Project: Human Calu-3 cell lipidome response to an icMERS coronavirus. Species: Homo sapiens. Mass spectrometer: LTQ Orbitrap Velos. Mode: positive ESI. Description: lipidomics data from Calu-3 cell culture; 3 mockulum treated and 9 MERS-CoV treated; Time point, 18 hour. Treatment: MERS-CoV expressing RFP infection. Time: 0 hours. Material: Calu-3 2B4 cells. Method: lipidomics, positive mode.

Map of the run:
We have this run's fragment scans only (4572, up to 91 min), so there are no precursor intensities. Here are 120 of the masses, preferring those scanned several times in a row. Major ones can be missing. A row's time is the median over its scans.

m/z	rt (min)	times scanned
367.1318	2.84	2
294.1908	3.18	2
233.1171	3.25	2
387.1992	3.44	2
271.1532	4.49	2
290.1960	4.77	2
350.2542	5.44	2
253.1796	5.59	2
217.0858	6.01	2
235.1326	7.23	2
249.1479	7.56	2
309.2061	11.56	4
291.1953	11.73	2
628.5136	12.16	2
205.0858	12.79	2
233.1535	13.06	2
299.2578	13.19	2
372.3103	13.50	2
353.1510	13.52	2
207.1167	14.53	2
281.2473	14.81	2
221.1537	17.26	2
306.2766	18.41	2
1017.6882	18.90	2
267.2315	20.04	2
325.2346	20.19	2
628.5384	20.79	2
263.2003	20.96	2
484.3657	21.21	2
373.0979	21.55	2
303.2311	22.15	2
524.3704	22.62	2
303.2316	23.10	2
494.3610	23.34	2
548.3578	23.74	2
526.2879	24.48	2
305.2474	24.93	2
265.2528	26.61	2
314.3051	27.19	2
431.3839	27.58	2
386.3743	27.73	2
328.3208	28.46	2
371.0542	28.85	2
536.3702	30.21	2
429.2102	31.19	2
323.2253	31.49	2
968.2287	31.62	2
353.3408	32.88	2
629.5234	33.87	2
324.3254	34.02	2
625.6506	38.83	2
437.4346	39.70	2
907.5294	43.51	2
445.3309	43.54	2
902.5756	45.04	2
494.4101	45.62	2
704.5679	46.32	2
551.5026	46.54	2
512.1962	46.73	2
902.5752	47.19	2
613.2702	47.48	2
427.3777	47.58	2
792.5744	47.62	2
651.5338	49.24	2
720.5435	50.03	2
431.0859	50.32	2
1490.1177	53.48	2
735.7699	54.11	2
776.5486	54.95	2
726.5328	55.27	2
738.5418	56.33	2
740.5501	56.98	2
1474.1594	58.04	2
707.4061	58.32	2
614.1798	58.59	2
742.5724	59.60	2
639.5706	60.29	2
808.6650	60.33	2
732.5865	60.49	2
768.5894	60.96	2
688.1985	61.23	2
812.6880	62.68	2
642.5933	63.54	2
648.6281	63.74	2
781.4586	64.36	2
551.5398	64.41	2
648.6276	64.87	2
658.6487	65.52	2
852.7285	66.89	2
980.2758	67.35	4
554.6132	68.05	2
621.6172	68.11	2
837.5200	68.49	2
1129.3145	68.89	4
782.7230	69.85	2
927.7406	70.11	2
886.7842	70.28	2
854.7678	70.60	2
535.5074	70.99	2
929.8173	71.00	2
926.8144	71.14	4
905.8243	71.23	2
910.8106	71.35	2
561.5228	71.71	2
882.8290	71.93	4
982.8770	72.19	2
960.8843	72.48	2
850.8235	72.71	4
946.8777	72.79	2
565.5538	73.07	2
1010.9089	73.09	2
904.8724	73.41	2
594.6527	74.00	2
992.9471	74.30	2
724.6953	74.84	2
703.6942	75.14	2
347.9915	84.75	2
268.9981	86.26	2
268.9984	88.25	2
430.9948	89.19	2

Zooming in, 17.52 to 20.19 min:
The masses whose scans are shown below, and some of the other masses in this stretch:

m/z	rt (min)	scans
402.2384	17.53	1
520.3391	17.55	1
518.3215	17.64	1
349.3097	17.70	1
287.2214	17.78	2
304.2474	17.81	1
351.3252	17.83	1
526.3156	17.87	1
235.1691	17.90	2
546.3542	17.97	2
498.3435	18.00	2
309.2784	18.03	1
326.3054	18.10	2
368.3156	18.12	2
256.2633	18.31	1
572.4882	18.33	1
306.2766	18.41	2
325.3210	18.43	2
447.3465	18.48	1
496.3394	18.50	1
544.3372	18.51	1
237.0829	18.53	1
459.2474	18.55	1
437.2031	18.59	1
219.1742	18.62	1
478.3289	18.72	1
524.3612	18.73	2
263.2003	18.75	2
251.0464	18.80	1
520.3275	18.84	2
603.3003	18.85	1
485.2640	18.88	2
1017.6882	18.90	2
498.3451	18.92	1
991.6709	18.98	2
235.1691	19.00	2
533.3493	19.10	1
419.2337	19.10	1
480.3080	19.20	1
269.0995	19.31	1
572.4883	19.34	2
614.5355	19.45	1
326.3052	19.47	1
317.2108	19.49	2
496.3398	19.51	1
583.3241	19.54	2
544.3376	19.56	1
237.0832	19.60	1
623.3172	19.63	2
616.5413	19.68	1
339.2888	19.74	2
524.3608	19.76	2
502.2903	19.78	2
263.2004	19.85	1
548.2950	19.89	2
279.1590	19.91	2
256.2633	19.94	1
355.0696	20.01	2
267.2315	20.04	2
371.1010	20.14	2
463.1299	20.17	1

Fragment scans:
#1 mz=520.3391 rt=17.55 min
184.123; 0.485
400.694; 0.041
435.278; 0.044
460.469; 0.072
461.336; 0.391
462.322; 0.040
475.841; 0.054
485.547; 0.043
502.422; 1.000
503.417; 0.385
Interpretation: Ion formula C26H51NO7P+; adduct and structure open. A better scan would help confirm this. Some main peaks are unassigned, so the spectrum may be mixed.

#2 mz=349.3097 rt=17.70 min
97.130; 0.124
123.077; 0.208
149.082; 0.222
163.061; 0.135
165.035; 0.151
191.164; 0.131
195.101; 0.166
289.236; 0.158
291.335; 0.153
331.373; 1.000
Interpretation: Ion formula C23H41O2+; adduct and structure open. A better scan would help confirm this.

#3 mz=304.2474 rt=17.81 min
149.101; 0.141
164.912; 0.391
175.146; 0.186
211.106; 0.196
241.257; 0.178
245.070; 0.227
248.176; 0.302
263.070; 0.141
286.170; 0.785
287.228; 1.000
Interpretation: Best ion formula, uncertain: C16H34NO4+. A better scan would help confirm this. Some main peaks are unassigned, so the spectrum may be mixed.

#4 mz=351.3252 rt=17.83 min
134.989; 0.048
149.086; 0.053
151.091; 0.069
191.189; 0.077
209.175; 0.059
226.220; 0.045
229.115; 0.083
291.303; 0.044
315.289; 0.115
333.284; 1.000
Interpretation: Best ion formula, uncertain: C23H43O2+. A better scan would help confirm this. Some main peaks are unassigned, so the spectrum may be mixed.

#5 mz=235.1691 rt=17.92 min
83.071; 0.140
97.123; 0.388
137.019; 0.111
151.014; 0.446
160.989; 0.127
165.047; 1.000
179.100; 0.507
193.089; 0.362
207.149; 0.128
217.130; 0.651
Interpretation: Ion formula C15H23O2+; adduct and structure open. A better scan would help confirm this. Some main peaks are unassigned, so the spectrum may be mixed.

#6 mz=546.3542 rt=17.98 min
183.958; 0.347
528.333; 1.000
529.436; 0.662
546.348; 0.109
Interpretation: Ion formula C28H53NO7P+; adduct and structure open. A better scan would help confirm this. Some main peaks are unassigned, so the spectrum may be mixed.

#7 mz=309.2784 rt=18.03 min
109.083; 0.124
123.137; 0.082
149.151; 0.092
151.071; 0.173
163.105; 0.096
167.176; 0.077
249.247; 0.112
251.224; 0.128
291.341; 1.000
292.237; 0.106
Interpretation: Ion formula C20H37O2+; adduct and structure open. A better scan would help confirm this. Some main peaks are unassigned, so the spectrum may be mixed.

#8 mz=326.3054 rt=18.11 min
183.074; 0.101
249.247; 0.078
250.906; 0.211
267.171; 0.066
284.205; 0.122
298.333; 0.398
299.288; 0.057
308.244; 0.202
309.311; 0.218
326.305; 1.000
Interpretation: Best ion formula, uncertain: C20H40NO2+. Some main peaks are unassigned, so the spectrum may be mixed.

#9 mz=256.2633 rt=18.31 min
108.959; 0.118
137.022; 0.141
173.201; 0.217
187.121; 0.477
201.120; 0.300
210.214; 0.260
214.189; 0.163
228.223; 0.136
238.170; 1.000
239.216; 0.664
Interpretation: Best ion formula, uncertain: C16H34NO+. A better scan would help confirm this.

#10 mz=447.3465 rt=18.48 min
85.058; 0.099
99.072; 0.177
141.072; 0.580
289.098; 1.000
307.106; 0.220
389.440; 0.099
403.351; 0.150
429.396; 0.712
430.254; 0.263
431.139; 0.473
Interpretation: Best ion formula, uncertain: C28H47O4+. Some main peaks are unassigned, so the spectrum may be mixed.

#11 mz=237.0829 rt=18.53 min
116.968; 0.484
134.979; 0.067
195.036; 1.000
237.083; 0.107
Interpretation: Likely inorganic or metal-containing ion. Estimated probability 0.93.

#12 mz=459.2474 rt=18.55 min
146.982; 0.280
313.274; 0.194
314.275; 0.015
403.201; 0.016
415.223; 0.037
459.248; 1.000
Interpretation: Tentatively C=COP(=O)(O)OCC(O)COC(=O)CCCCCCCCCCCCCCC or a related isomer (C21H41O7P, [M+Na]+). Estimated probability 0.51.
Candidates for C21H41O7P [M+Na]+, with the chance of each: C=COP(=O)(O)OCC(O)COC(=O)CCCCCCCCCCCCCCC: 0.25; CCCCCCCCCCCCCCCC(=O)OCC(O)COP1(=O)OCCO1 (in silico): 0.10; something else: 0.65
Annotated peaks: 146.982 C2H5NaO4P+; 313.274 C19H37O3+; 459.248 C21H41NaO7P+ (precursor)

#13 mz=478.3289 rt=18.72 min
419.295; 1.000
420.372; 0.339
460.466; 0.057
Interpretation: Ion formula C24H49NO6P+; adduct and structure open. A better scan would help confirm this.

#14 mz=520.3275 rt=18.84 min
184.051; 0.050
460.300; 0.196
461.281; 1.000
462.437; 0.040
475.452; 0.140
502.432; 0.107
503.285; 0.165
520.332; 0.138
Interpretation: Best ion formula, uncertain: C24H50NNaO7P+. The selected precursor is its M+2 isotope peak.

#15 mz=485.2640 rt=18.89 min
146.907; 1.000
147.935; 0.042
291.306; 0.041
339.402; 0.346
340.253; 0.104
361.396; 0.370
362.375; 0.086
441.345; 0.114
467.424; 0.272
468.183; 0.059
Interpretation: Best ion formula, uncertain: C23H43NaO7P+. A better scan would help confirm this. Some main peaks are unassigned, so the spectrum may be mixed.

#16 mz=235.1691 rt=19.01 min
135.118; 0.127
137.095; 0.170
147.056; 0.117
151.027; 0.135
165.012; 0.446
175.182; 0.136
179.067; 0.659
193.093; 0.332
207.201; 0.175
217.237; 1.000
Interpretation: Ion formula C15H23O2+; adduct and structure open. A better scan would help confirm this. Some main peaks are unassigned, so the spectrum may be mixed.

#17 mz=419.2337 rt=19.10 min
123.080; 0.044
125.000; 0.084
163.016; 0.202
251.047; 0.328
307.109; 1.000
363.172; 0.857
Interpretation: C24H36O4P+; most likely C24H35O4P as [M+H]+. No structure assigned. Estimated probability 0.95.
Candidates for C24H35O4P [M+H]+, with the chance of each: CC(C)(C)c1ccc(OP(=O)(O)Oc2ccccc2C(C)(C)C)c(C(C)(C)C)c1: 0.13; CC(C)(C)c1ccc(OP(=O)(O)Oc2ccc(C(C)(C)C)cc2C(C)(C)C)cc1 (in silico): 0.05; something else: 0.82
Annotated peaks: 123.080 C8H11O+; 125.000 C2H6O4P+; 163.016 C5H8O4P+; 251.047 C12H12O4P+; 307.109 C16H20O4P+; 363.172 C20H28O4P+ loss of C4H8

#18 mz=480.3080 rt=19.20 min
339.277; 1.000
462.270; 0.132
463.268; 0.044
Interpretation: Tentatively the lipid LPE 18:1 (C23H46NO7P, [M+H]+). Estimated probability 0.64.

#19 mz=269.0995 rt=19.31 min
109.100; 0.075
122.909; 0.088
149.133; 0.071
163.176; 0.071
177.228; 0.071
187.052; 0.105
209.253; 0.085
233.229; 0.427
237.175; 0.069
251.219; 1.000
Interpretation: Best ion formula, uncertain: C17H17OS+. A better scan would help confirm this.

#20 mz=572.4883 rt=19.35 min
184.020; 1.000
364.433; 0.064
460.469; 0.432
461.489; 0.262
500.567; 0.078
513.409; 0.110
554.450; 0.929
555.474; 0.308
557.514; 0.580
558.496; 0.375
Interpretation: Best ion formula, uncertain: C33H66NO6+. A better scan would help confirm this.

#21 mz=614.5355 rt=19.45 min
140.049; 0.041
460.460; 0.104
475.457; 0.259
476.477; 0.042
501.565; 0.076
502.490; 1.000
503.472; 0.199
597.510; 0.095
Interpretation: Best ion formula, uncertain: C36H72NO6+. A better scan would help confirm this.

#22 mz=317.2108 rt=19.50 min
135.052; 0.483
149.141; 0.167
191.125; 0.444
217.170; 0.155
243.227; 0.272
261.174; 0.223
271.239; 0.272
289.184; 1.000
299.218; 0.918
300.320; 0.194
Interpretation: Ion formula C20H29O3+; adduct and structure open. A better scan would help confirm this.

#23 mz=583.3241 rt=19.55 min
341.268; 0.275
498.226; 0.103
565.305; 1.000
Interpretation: Best ion formula, uncertain: C32H48NaO8+. A better scan would help confirm this.

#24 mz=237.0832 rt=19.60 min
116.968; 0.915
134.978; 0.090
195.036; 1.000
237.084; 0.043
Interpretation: Likely inorganic or metal-containing ion. Estimated probability 0.93.

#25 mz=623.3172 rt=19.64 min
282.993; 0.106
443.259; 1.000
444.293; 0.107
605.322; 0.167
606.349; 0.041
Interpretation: Ion formula C27H53NaO12P+; adduct and structure open. A better scan would help confirm this.

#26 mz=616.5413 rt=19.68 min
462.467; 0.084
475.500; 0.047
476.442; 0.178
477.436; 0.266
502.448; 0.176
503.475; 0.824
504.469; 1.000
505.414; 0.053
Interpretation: Best ion formula, uncertain: C36H72NO6+. The selected precursor is its M+2 isotope peak.

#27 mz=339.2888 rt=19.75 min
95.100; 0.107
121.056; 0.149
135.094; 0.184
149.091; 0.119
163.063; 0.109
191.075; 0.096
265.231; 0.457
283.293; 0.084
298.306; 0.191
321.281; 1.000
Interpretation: Best ion formula, uncertain: C21H39O3+.

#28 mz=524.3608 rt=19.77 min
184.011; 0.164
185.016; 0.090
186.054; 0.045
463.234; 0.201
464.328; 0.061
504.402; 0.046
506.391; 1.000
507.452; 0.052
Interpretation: Best ion formula, uncertain: C26H53NO7P+. The selected precursor is its M+2 isotope peak.

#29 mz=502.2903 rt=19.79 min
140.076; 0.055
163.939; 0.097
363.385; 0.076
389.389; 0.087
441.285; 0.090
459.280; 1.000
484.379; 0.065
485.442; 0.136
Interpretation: Ion formula C23H46NNaO7P+; adduct and structure open. A better scan would help confirm this.

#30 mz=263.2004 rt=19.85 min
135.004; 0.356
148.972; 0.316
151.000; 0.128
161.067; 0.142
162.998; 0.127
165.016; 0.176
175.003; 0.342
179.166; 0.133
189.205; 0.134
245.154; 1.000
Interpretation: Ion formula C17H27O2+; adduct and structure open. A better scan would help confirm this. Some main peaks are unassigned, so the spectrum may be mixed.

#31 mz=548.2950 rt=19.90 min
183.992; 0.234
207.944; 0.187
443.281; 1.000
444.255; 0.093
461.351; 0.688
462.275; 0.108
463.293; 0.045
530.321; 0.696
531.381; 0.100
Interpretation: Ion formula C24H48NNaO9P+; adduct and structure open. A better scan would help confirm this. Some main peaks are unassigned, so the spectrum may be mixed.

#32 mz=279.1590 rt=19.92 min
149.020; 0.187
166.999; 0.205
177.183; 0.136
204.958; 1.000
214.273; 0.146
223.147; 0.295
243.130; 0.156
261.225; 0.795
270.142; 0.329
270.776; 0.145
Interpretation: Best ion formula, uncertain: C16H23O4+. A better scan would help confirm this. Some main peaks are unassigned, so the spectrum may be mixed.

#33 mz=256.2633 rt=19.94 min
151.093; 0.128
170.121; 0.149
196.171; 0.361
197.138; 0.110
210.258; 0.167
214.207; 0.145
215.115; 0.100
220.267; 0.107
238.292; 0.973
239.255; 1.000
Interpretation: Precursor loses CH2O2 to 210.258. Formula: undetermined. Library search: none.

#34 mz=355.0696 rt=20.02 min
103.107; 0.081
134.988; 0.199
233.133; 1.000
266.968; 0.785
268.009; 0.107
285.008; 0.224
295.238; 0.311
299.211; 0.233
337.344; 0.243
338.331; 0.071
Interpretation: Likely siloxane background ion. A better scan would help confirm this. Estimated probability 0.93.

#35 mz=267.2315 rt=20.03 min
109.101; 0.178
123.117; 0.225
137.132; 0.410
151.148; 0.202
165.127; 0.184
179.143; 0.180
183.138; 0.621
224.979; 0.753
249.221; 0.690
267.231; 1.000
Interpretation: C17H31O2+; most likely C17H30O2 as [M+H]+. No structure assigned. Estimated probability 0.74.
Candidates for C17H30O2 [M+H]+, with the chance of each: 4-dodecyl-2-methyl-2H-furan-5-one, CCCCCCCCCCCCC1=CC(C)OC1=O: 0.22; Capensifuranone, CCCC(C)CC(C)CC(C)C1OC(=O)C(C)=C1C: 0.07; 2-heptyl-4-hexyl-2H-furan-5-one, CCCCCCCC1C=C(CCCCCC)C(=O)O1: 0.06; something else: 0.65
Annotated peaks: 109.101 C8H13+; 123.117 C9H15+; 137.132 C10H17+; 151.148 C11H19+; 165.127 C11H17O+; 179.143 C12H19O+ loss of C5H12O; 183.138 C11H19O2+ loss of C6H12; 249.221 C17H29O+ loss of H2O; 267.231 C17H31O2+ (precursor)

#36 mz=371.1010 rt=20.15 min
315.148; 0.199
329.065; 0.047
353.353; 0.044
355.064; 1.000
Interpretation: Likely siloxane background ion. A better scan would help confirm this. Estimated probability 0.93.

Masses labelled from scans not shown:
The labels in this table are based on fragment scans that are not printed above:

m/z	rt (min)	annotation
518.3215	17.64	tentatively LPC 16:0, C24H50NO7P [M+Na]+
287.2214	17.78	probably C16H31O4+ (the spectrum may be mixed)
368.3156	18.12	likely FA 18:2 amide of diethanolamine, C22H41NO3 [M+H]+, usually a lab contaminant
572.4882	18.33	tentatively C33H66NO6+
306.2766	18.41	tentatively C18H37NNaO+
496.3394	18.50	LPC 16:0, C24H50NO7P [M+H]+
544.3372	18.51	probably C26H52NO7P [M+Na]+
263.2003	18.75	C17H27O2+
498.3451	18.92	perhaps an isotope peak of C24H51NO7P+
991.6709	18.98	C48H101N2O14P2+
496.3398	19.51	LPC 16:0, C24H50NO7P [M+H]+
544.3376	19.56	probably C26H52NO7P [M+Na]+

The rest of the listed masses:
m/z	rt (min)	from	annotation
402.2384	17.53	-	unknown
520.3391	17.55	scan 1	probably C26H51NO7P+ (the spectrum may be mixed)
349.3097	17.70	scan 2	probably C23H41O2+
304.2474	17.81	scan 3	tentatively C16H34NO4+ (the spectrum may be mixed)
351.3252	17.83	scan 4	tentatively C23H43O2+ (the spectrum may be mixed)
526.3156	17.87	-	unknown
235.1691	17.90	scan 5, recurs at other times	probably C15H23O2+ (the spectrum may be mixed) (perhaps background, or a peak's tail)
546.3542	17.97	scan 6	probably C28H53NO7P+ (the spectrum may be mixed)
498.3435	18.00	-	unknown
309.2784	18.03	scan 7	probably C20H37O2+ (the spectrum may be mixed)
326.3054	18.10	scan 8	tentatively C20H40NO2+ (the spectrum may be mixed)
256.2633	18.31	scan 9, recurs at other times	tentatively C16H34NO+ (perhaps background, or a peak's tail)
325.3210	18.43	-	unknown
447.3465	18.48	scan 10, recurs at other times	tentatively C28H47O4+ (the spectrum may be mixed) (perhaps background, or a peak's tail)
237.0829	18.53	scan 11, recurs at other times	probably an inorganic or metal-containing ion (perhaps background, or a peak's tail)
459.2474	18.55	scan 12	tentatively C=COP(=O)(O)OCC(O)COC(=O)CCCCCCCCCCCCCCC or an isomer, C21H41O7P [M+Na]+
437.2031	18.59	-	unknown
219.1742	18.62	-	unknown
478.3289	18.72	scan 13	probably C24H49NO6P+
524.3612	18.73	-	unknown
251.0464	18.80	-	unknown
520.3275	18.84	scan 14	perhaps an isotope peak of C24H50NNaO7P+
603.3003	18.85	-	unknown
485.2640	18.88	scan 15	tentatively C23H43NaO7P+ (the spectrum may be mixed)
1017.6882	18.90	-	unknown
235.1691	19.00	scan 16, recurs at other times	probably C15H23O2+ (the spectrum may be mixed) (perhaps background, or a peak's tail)
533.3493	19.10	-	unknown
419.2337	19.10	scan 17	probably C24H35O4P [M+H]+
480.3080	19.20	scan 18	tentatively LPE 18:1, C23H46NO7P [M+H]+
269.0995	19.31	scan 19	tentatively C17H17OS+
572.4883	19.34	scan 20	tentatively C33H66NO6+
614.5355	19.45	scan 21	tentatively C36H72NO6+
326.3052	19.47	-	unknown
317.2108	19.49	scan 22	probably C20H29O3+
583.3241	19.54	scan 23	tentatively C32H48NaO8+
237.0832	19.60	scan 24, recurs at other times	probably an inorganic or metal-containing ion (perhaps background, or a peak's tail)
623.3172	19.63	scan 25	probably C27H53NaO12P+
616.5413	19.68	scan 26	perhaps an isotope peak of C36H72NO6+
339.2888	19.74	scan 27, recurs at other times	tentatively C21H39O3+ (perhaps background, or a peak's tail)
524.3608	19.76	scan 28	perhaps an isotope peak of C26H53NO7P+
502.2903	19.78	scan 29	probably C23H46NNaO7P+
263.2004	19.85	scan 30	probably C17H27O2+ (the spectrum may be mixed)
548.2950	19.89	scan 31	probably C24H48NNaO9P+ (the spectrum may be mixed)
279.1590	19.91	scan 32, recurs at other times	tentatively C16H23O4+ (the spectrum may be mixed) (perhaps background, or a peak's tail)
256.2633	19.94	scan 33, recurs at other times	unknown (perhaps background, or a peak's tail)
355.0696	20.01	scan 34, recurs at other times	probably a siloxane background ion (perhaps background, or a peak's tail)
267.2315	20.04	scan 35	probably C17H30O2 [M+H]+
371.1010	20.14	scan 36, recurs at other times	probably a siloxane background ion (perhaps background, or a peak's tail)
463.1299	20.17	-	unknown